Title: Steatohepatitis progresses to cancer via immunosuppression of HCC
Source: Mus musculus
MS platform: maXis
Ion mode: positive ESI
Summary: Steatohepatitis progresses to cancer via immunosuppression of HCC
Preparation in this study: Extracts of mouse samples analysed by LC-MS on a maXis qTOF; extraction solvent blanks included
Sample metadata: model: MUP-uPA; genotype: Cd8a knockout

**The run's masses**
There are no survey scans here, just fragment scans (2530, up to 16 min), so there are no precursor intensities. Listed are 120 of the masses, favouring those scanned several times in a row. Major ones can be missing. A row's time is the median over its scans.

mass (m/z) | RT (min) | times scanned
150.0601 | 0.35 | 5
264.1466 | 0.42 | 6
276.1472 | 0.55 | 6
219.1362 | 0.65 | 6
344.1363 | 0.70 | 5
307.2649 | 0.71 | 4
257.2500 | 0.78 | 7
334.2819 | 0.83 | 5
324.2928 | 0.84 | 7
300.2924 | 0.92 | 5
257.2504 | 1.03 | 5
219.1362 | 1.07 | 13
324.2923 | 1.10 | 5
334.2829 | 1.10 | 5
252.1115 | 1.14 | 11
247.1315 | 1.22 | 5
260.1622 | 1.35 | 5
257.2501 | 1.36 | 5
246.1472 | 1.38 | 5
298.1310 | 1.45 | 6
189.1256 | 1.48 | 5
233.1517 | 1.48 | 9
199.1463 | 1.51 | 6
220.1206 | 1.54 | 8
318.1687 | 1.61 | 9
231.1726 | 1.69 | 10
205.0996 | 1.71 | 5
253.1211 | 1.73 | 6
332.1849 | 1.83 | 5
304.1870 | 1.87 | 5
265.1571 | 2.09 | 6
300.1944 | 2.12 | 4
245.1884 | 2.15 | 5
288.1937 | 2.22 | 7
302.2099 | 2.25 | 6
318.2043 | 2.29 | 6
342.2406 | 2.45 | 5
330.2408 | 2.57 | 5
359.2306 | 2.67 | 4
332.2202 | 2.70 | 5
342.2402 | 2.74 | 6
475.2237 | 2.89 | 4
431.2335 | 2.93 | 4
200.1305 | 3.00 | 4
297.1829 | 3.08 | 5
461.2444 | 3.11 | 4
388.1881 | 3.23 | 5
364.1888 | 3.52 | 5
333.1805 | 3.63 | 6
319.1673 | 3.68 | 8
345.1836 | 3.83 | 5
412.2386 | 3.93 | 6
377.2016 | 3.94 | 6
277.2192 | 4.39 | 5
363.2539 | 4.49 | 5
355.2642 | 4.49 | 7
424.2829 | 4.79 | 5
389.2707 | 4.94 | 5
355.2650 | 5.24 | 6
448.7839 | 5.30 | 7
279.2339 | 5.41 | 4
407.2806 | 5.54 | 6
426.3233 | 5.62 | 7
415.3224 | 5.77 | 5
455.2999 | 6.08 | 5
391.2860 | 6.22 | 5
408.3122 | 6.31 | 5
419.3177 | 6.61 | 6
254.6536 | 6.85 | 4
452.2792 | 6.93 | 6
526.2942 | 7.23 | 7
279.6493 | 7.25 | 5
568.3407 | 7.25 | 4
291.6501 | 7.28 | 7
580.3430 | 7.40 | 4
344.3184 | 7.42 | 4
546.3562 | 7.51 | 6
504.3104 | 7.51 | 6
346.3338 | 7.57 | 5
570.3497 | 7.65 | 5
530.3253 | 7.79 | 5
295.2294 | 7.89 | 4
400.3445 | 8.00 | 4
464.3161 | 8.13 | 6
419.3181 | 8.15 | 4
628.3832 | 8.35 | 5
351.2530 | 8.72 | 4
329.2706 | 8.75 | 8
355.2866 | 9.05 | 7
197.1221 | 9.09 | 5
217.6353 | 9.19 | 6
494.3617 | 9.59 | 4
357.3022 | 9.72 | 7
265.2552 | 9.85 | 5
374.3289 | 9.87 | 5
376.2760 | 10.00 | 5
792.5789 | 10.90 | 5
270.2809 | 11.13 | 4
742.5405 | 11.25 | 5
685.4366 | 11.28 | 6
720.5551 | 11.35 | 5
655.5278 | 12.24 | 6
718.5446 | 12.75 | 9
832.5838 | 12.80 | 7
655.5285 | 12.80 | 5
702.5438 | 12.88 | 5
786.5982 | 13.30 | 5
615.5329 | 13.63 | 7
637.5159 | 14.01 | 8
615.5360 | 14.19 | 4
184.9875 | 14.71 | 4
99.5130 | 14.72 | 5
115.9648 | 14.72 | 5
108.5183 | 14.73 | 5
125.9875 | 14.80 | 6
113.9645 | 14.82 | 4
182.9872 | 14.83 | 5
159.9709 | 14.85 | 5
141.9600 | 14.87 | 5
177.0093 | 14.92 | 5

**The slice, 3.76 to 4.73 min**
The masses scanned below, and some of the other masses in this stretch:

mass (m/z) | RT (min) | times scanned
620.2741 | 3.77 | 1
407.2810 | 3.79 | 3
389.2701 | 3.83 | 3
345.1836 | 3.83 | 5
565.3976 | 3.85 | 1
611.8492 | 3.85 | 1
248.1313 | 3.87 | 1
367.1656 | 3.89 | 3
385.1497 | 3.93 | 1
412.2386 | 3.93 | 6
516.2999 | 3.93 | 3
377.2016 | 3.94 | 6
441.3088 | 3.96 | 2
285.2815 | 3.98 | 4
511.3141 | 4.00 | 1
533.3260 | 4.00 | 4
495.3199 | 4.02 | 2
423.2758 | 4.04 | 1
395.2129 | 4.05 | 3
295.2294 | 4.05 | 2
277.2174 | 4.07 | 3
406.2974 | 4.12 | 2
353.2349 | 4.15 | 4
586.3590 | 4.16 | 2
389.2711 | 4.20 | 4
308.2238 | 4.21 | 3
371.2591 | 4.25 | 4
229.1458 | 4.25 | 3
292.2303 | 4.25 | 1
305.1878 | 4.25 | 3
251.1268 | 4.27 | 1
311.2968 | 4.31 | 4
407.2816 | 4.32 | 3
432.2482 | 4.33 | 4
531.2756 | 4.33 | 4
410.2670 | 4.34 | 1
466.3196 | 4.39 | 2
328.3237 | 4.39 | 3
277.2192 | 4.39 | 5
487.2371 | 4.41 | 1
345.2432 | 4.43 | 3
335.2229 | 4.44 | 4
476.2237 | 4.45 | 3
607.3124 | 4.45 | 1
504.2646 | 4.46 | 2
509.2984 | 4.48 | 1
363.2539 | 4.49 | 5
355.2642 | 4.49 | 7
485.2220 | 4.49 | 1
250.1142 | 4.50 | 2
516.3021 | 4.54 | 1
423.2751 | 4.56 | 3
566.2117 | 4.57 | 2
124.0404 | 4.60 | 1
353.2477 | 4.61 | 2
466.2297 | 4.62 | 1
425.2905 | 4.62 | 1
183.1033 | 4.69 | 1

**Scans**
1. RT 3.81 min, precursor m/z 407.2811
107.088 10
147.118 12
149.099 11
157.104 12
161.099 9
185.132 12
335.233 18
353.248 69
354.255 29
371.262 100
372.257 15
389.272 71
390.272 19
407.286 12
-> The ion is C24H39O5+. Estimated probability 1.00. Likely class: Steroids and steroid derivatives.
Peak assignments:
107.088 = C8H11+
147.118 = C11H15+
149.099 = C10H13O+
157.104 = C12H13+
185.132 = C14H17+
353.248 = C24H33O2+ (loss of 3 H2O)
371.262 = C24H35O3+ (loss of 2 H2O)
389.272 = C24H37O4+ (loss of H2O)
407.286 = precursor

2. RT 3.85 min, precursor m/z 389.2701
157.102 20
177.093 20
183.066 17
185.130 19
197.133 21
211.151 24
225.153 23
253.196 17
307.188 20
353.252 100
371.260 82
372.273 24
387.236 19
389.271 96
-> The ion is C24H37O4+. Estimated probability 0.97.
Peak assignments:
157.102 = C12H13+
177.093 = C11H13O2+
183.066 = C9H11O4+
197.133 = C15H17+
211.151 = C16H19+
253.196 = C19H25+
353.252 = C24H33O2+ (loss of 2 H2O)
371.260 = C24H35O3+ (loss of H2O)
389.271 = precursor
Possible structures for C24H36O4 [M+H]+ (probability):
3,12-Diketocholanic acid, CC(CCC(=O)O)C1CCC2C3CCC4CC(=O)CCC4(C)C3CC(=O)C12C 0.25
other 0.75

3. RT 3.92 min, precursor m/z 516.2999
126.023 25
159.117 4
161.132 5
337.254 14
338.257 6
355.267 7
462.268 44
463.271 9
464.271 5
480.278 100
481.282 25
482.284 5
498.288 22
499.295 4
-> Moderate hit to taurohyocholic acid, CC(CCC(=O)NCCS(=O)(=O)O)C1CCC2C3C(O)C(O)C4CC(O)CCC4(C)C3CCC12C; C26H45NO7S as [M+H]+. The formula is firmer than the structure.
Peak assignments:
126.023 = C2H8NO3S+
462.268 = C26H40NO4S+ (loss of 3 H2O)
480.278 = C26H42NO5S+ (loss of 2 H2O)
498.288 = C26H44NO6S+ (loss of H2O)

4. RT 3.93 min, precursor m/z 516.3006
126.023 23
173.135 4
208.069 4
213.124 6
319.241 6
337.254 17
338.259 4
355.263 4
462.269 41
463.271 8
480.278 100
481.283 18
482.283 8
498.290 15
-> C26H45NO7S, [M+H]+: taurohyocholic acid or an isomer (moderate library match). CC(CCC(=O)NCCS(=O)(=O)O)C1CCC2C3C(O)C(O)C4CC(O)CCC4(C)C3CCC12C.
Peak assignments:
126.023 = C2H8NO3S+
319.241 = C24H31+
355.263 = C24H35O2+
462.269 = C26H40NO4S+ (loss of 3 H2O)
480.278 = C26H42NO5S+ (loss of 2 H2O)
498.290 = C26H44NO6S+ (loss of H2O)

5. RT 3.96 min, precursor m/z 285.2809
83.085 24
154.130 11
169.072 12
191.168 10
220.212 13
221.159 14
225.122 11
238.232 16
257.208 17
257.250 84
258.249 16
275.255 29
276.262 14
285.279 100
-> Tentatively ethyl hexadecanoate, CCCCCCCCCCCCCCCC(=O)OCC or a related isomer (C18H36O2, [M+H]+).

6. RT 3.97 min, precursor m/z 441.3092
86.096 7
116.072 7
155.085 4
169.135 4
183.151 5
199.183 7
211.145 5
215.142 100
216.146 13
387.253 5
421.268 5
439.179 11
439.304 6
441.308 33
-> Ion C22H41N4O5+, likely [M+H]+ of C22H40N4O5; structure open. Estimated probability 0.92.
Peak assignments:
86.096 = C5H12N+
116.072 = C5H10NO2+
155.085 = C12H11+
169.135 = C9H17N2O+
183.151 = C10H19N2O+
199.183 = C11H23N2O+
211.145 = C11H19N2O2+
441.308 = precursor
Possible structures for C22H40N4O5 [M+H]+ (probability):
CC(C)CC(N)C(=O)NC(CC(C)C)C(=O)N1CCCC1C(=O)NC(C(=O)O)C(C)C (in silico) 0.05
CCC(C)C(NC(=O)C(N)CC(C)C)C(=O)N1CCCC1C(=O)NC(C(=O)O)C(C)C (in silico) 0.03
CCC(C)C(N)C(=O)NC(CC(C)C)C(=O)N1CCCC1C(=O)NC(C(=O)O)C(C)C (in silico) 0.03
other 0.89

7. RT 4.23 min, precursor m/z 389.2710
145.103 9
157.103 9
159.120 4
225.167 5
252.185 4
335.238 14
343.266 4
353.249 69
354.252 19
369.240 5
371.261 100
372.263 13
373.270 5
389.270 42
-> The ion is C24H37O4+. Estimated probability 1.00.
Peak assignments:
145.103 = C11H13+
157.103 = C12H13+
225.167 = C17H21+
335.238 = C24H31O+ (loss of 3 H2O)
343.266 = C23H35O2+ (loss of CH2O2)
353.249 = C24H33O2+ (loss of 2 H2O)
371.261 = C24H35O3+ (loss of H2O)
389.270 = precursor

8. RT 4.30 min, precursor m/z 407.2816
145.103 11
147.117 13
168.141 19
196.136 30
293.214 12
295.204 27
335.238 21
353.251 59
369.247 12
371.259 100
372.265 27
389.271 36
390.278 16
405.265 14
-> The ion is C24H39O5+. Estimated probability 1.00.
Peak assignments:
145.103 = C11H13+
147.117 = C11H15+
293.214 = C18H29O3+
295.204 = C21H27O+
335.238 = C24H31O+
353.251 = C24H33O2+ (loss of 3 H2O)
371.259 = C24H35O3+ (loss of 2 H2O)
389.271 = C24H37O4+ (loss of H2O)

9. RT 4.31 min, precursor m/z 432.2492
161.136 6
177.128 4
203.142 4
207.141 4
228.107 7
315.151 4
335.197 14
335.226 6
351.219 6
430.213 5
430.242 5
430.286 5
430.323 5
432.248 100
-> Ion C21H35N3NaO5+, likely [M+Na]+ of C21H35N3O5; structure open. This ion alone may not settle the call. Estimated probability 0.91.
Peak assignments:
207.141 = C13H19O2+
335.226 = C20H31O4+ (loss of CH4N3NaO)
432.248 = precursor

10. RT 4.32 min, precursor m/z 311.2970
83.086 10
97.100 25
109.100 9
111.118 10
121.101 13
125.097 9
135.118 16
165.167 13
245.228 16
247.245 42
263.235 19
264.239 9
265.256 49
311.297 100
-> Ion C20H39O2+, likely [M+H]+ of C20H38O2; structure open. Estimated probability 0.93.
Peak assignments:
83.086 = C6H11+
97.100 = C7H13+
109.100 = C8H13+
111.118 = C8H15+
121.101 = C9H13+
125.097 = C8H13O+
135.118 = C10H15+
245.228 = C18H29+
247.245 = C18H31+
265.256 = C18H33O+ (loss of C2H6O)
311.297 = precursor

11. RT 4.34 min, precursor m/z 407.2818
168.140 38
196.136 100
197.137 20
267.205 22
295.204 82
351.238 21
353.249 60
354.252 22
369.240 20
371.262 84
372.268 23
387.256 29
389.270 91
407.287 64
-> Precursor loses H2O to 389.270, 2 H2O to 371.262, 3 H2O to 353.249.

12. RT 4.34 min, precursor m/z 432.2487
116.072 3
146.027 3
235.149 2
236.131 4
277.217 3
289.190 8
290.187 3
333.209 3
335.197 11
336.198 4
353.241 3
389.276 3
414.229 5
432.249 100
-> Ion C21H35N3NaO5+, likely [M+Na]+ of C21H35N3O5; structure open. This ion alone may not settle the call. Estimated probability 0.92.
Peak assignments:
116.072 = C5H10NO2+
236.131 = C13H18NO3+
432.249 = precursor

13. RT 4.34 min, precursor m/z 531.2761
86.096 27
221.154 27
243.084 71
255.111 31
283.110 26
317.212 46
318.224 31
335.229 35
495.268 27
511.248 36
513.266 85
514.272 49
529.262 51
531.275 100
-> Formula candidates: C25H43N2O8S+ 0.08. Precursor loses H2O to 513.266. By mass alone: 86.096 C5H12N+.

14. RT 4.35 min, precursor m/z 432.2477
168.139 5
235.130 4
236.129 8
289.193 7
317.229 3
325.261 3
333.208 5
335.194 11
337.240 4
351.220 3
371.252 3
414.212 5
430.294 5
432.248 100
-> Ion C21H35N3NaO5+, likely [M+Na]+ of C21H35N3O5; structure open. Estimated probability 0.92. Likely class: Carboxylic acids and derivatives. This ion alone may not settle the call.
Peak assignments:
168.139 = C10H18NO+
325.261 = C20H34N2Na+
335.194 = C16H28N2NaO4+ (loss of C5H7NO)
432.248 = precursor

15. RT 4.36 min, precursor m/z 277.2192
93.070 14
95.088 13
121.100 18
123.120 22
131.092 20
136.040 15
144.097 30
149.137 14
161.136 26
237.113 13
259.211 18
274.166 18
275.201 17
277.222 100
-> Precursor loses H2O to 259.211. By mass alone: 95.088 C7H11+.

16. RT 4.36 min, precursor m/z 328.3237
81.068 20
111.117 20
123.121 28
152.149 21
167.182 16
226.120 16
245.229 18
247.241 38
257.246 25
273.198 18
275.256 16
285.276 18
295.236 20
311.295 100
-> Best ion formula, uncertain: C20H42NO2+. Some main peaks are unassigned, so the spectrum may be mixed.

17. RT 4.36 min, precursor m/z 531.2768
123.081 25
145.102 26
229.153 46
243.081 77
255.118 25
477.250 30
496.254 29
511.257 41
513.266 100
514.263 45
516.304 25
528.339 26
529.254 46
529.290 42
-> Precursor loses H2O to 513.266, 3 H2O to 477.250.

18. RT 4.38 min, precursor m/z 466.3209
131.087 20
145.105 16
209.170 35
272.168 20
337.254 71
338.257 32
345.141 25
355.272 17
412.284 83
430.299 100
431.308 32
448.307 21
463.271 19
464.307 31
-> The ion is C26H44NO6+. Estimated probability 0.93.
Peak assignments:
131.087 = C10H11+
337.254 = C24H33O+
430.299 = C26H40NO4+ (loss of 2 H2O)
448.307 = C26H42NO5+ (loss of H2O)

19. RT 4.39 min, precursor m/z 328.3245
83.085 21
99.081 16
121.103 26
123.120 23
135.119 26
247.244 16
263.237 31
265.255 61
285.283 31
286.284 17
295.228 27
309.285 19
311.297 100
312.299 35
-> Tentatively the lipid FA 18:1 ethyl ester (C20H38O2, [M+NH4]+). Estimated probability 0.58.
Peak assignments:
83.085 = C6H11+
99.081 = C6H11O+
121.103 = C9H13+
135.119 = C10H15+
247.244 = C18H31+
265.255 = C18H33O+
285.283 = C18H37O2+ (loss of C2H5N)
311.297 = C20H39O2+ (loss of NH3)

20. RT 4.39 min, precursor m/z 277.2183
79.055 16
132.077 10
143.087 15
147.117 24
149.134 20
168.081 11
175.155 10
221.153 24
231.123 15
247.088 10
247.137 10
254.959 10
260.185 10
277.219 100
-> Best ion formula, uncertain: C18H29O2+.

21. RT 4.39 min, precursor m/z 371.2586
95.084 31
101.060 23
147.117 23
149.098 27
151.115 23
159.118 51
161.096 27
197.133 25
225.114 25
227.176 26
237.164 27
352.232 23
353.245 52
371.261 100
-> Best ion formula, uncertain: C24H35O3+.

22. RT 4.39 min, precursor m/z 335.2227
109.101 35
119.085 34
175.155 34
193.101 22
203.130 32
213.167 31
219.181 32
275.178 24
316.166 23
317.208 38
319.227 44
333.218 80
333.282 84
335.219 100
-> Best ion formula, uncertain: C20H31O4+.

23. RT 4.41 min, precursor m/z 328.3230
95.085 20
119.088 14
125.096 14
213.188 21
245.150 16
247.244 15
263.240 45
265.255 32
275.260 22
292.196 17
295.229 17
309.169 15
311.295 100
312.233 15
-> Best ion formula, uncertain: C20H42NO2+. Estimated probability 0.86.
Peak assignments:
95.085 = C7H11+
125.096 = C8H13O+
213.188 = C13H25O2+
247.244 = C18H31+
265.255 = C18H33O+
311.295 = C20H39O2+ (loss of NH3)

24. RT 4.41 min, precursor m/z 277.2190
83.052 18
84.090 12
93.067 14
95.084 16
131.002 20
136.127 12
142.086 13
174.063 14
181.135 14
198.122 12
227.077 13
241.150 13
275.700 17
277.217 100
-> Best ion formula, uncertain: C18H29O2+. This scan alone may not settle the call.

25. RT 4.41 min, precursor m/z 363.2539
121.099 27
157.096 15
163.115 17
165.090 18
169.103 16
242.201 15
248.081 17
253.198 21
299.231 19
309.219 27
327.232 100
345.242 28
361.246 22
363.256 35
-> The ion is C22H35O4+.

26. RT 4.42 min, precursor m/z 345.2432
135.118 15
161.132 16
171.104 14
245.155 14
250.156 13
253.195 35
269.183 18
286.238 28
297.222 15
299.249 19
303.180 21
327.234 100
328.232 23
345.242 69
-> Precursor loses H2O to 327.234. By mass alone: 135.118 C10H15+.

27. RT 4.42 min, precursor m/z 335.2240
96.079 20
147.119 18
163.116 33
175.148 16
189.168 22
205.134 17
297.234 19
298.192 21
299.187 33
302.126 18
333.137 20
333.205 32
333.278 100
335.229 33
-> Precursor loses C6H10O4 to 189.168.

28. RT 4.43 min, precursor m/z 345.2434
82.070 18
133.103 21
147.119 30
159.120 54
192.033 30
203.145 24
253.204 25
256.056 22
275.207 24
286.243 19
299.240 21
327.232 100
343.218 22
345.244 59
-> Precursor loses H2O to 327.232, CH2O2 to 299.240.

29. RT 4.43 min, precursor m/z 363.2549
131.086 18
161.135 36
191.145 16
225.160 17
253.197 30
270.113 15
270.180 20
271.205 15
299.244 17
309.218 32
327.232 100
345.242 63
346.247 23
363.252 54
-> The ion is C22H35O4+. Estimated probability 0.97.
Peak assignments:
131.086 = C10H11+
161.135 = C12H17+
191.145 = C13H19O+
253.197 = C19H25+
271.205 = C19H27O+ (loss of C3H8O3)
327.232 = C22H31O2+ (loss of 2 H2O)
345.242 = C22H33O3+ (loss of H2O)
363.252 = precursor

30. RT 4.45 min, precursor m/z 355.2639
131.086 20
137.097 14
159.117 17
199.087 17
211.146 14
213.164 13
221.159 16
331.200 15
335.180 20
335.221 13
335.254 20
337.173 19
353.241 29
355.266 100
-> Best ion formula, uncertain: C24H35O2+. This scan alone may not settle the call. Some main peaks are unassigned, so the spectrum may be mixed.

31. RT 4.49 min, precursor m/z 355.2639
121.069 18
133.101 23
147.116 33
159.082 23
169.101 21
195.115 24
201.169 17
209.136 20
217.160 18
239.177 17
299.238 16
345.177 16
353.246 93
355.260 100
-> Formula candidates: C24H35O2+ 0.61. Under C24H35O2+: fragment formulas: 299.238 C21H31O+, 217.160 C15H21O+, 209.136 C16H17+, 169.101 C13H13+, 159.082 C11H11O+, 147.116 C11H15+, 133.101 C10H13+.

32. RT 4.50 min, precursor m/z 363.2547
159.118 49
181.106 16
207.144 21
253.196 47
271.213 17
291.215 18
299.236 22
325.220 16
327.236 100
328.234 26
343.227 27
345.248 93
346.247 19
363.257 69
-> Ion C22H35O4+, likely [M+H]+ of C22H34O4; structure open. Estimated probability 0.80. Likely class: Steroids and steroid derivatives.
Peak assignments:
159.118 = C12H15+
253.196 = C19H25+
291.215 = C22H27+
299.236 = C21H31O+ (loss of CH2O2 + H2O)
327.236 = C22H31O2+ (loss of 2 H2O)
345.248 = C22H33O3+ (loss of H2O)
363.257 = precursor
Possible structures (probability):
CC1C(=O)OC2CC3C4CCC5CC(O)C(O)CC5(C)C4CCC3(C)C21 as [M+H]+ 0.07
Dinorhyocholic acid, CC(C(=O)O)C1CCC2C3C(O)C(O)C4CC(O)CCC4(C)C3CCC12C as [M+H-H2O]+ 0.07
other 0.86

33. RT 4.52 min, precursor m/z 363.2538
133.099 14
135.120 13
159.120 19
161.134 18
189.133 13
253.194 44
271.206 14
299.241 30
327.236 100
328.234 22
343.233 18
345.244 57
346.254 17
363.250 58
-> Formula candidates: C22H35O4+ 0.93. Under C22H35O4+: fragment formulas: 345.244 C22H33O3+, 327.236 C22H31O2+, 299.241 C21H31O+, 271.206 C19H27O+, 253.194 C19H25+, 161.134 C12H17+, 159.120 C12H15+. Precursor loses H2O to 345.244, 2 H2O to 327.236, CH2O2 + H2O to 299.241.

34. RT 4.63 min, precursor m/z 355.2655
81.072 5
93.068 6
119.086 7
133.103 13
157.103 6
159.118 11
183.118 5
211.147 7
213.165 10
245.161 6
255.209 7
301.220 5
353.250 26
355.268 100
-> The ion is C24H35O2+. This scan alone may not settle the call. Estimated probability 0.97.
Peak assignments:
81.072 = C6H9+
119.086 = C9H11+
133.103 = C10H13+
157.103 = C12H13+
159.118 = C12H15+
183.118 = C14H15+
211.147 = C16H19+
213.165 = C16H21+
301.220 = C20H29O2+ (loss of C4H6)
355.268 = precursor

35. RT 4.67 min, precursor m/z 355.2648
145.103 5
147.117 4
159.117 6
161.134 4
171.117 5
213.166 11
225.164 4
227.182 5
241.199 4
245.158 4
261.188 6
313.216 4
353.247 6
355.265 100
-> The ion is C24H35O2+. Estimated probability 1.00. Likely class: Steroids and steroid derivatives. Possibly formed in the source.
Peak assignments:
145.103 = C11H13+
147.117 = C11H15+
159.117 = C12H15+
161.134 = C12H17+
171.117 = C13H15+
213.166 = C16H21+
225.164 = C17H21+
227.182 = C17H23+
241.199 = C18H25+
245.158 = C16H21O2+
261.188 = C17H25O2+ (loss of C7H10)
313.216 = C21H29O2+ (loss of C3H6)
355.265 = precursor

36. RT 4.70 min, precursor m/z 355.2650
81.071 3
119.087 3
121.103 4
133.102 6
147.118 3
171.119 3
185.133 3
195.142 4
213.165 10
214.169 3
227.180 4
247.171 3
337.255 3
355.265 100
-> Best ion formula, uncertain: C24H35O2+. Possibly formed in the source. Estimated probability 0.90.
Peak assignments:
81.071 = C6H9+
119.087 = C9H11+
121.103 = C9H13+
133.102 = C10H13+
147.118 = C11H15+
171.119 = C13H15+
185.133 = C14H17+
213.165 = C16H21+
227.180 = C17H23+
247.171 = C16H23O2+
337.255 = C24H33O+ (loss of H2O)
355.265 = precursor

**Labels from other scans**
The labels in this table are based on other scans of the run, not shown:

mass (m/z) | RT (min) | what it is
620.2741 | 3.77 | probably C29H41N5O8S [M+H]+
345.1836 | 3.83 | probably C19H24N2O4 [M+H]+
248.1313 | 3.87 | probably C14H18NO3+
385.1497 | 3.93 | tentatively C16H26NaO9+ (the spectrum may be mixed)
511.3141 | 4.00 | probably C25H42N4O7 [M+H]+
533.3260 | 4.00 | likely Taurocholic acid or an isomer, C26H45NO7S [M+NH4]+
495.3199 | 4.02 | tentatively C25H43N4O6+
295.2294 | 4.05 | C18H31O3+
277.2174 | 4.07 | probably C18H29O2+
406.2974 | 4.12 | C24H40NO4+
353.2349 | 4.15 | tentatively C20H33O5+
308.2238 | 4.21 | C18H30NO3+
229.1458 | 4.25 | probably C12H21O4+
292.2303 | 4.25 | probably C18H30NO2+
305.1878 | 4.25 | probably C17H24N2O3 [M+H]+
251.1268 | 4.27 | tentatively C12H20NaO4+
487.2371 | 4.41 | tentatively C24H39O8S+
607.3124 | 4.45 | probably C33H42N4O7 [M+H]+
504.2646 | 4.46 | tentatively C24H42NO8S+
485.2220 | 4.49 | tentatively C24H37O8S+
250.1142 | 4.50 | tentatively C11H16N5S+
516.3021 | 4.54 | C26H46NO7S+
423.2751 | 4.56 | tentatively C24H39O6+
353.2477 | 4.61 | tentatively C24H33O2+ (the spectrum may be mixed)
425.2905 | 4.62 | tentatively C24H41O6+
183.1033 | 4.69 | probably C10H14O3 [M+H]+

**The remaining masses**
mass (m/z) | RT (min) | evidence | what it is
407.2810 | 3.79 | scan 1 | C24H39O5+
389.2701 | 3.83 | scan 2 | C24H37O4+
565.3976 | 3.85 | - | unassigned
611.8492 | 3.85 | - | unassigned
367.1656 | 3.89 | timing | probably [M+Na]+ of the molecule that gives 345.1836 (C19H24N2O4)
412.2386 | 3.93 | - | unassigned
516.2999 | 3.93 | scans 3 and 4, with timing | tentatively taurohyocholic acid or an isomer, C26H45NO7S [M+H]+, though it may just be [M+H]+ of the molecule that gives 533.3260 (likely Taurocholic acid or an isomer)
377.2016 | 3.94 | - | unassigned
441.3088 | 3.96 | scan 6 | probably C22H40N4O5 [M+H]+
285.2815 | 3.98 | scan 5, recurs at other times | tentatively ethyl hexadecanoate or an isomer, C18H36O2 [M+H]+ (perhaps background, or a peak's tail)
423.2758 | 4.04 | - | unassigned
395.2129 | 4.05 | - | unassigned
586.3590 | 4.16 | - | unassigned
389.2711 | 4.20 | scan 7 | C24H37O4+
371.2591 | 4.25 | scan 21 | tentatively C24H35O3+
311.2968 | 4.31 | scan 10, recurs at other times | probably C20H38O2 [M+H]+ (perhaps background, or a peak's tail)
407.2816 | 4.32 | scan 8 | C24H39O5+
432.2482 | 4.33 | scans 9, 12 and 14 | probably C21H35N3O5 [M+Na]+
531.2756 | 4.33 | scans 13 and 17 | unassigned
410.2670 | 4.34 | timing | probably [M+H]+ of the molecule that gives 432.2482 (C21H35N3O5)
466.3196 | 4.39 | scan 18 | C26H44NO6+
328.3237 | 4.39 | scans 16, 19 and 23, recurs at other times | tentatively FA 18:1 ethyl ester, C20H38O2 [M+NH4]+ (perhaps background, or a peak's tail)
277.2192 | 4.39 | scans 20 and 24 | tentatively C18H29O2+
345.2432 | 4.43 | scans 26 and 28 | unassigned
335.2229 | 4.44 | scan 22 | tentatively C20H31O4+
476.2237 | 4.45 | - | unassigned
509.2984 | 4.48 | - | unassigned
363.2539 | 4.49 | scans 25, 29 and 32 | probably C22H34O4 [M+H]+
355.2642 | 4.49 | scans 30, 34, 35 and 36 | tentatively C24H35O2+ (the spectrum may be mixed)
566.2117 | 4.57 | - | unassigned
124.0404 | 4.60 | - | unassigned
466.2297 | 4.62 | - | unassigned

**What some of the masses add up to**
- At 3.83 min, 2 masses probably come from one molecule, C19H24N2O4: 345.1836 [M+H]+ and 367.1656 [M+Na]+.
- At 4.33 min, 2 masses probably come from one molecule, C21H35N3O5: 432.2482 [M+Na]+ and 410.2670 [M+H]+.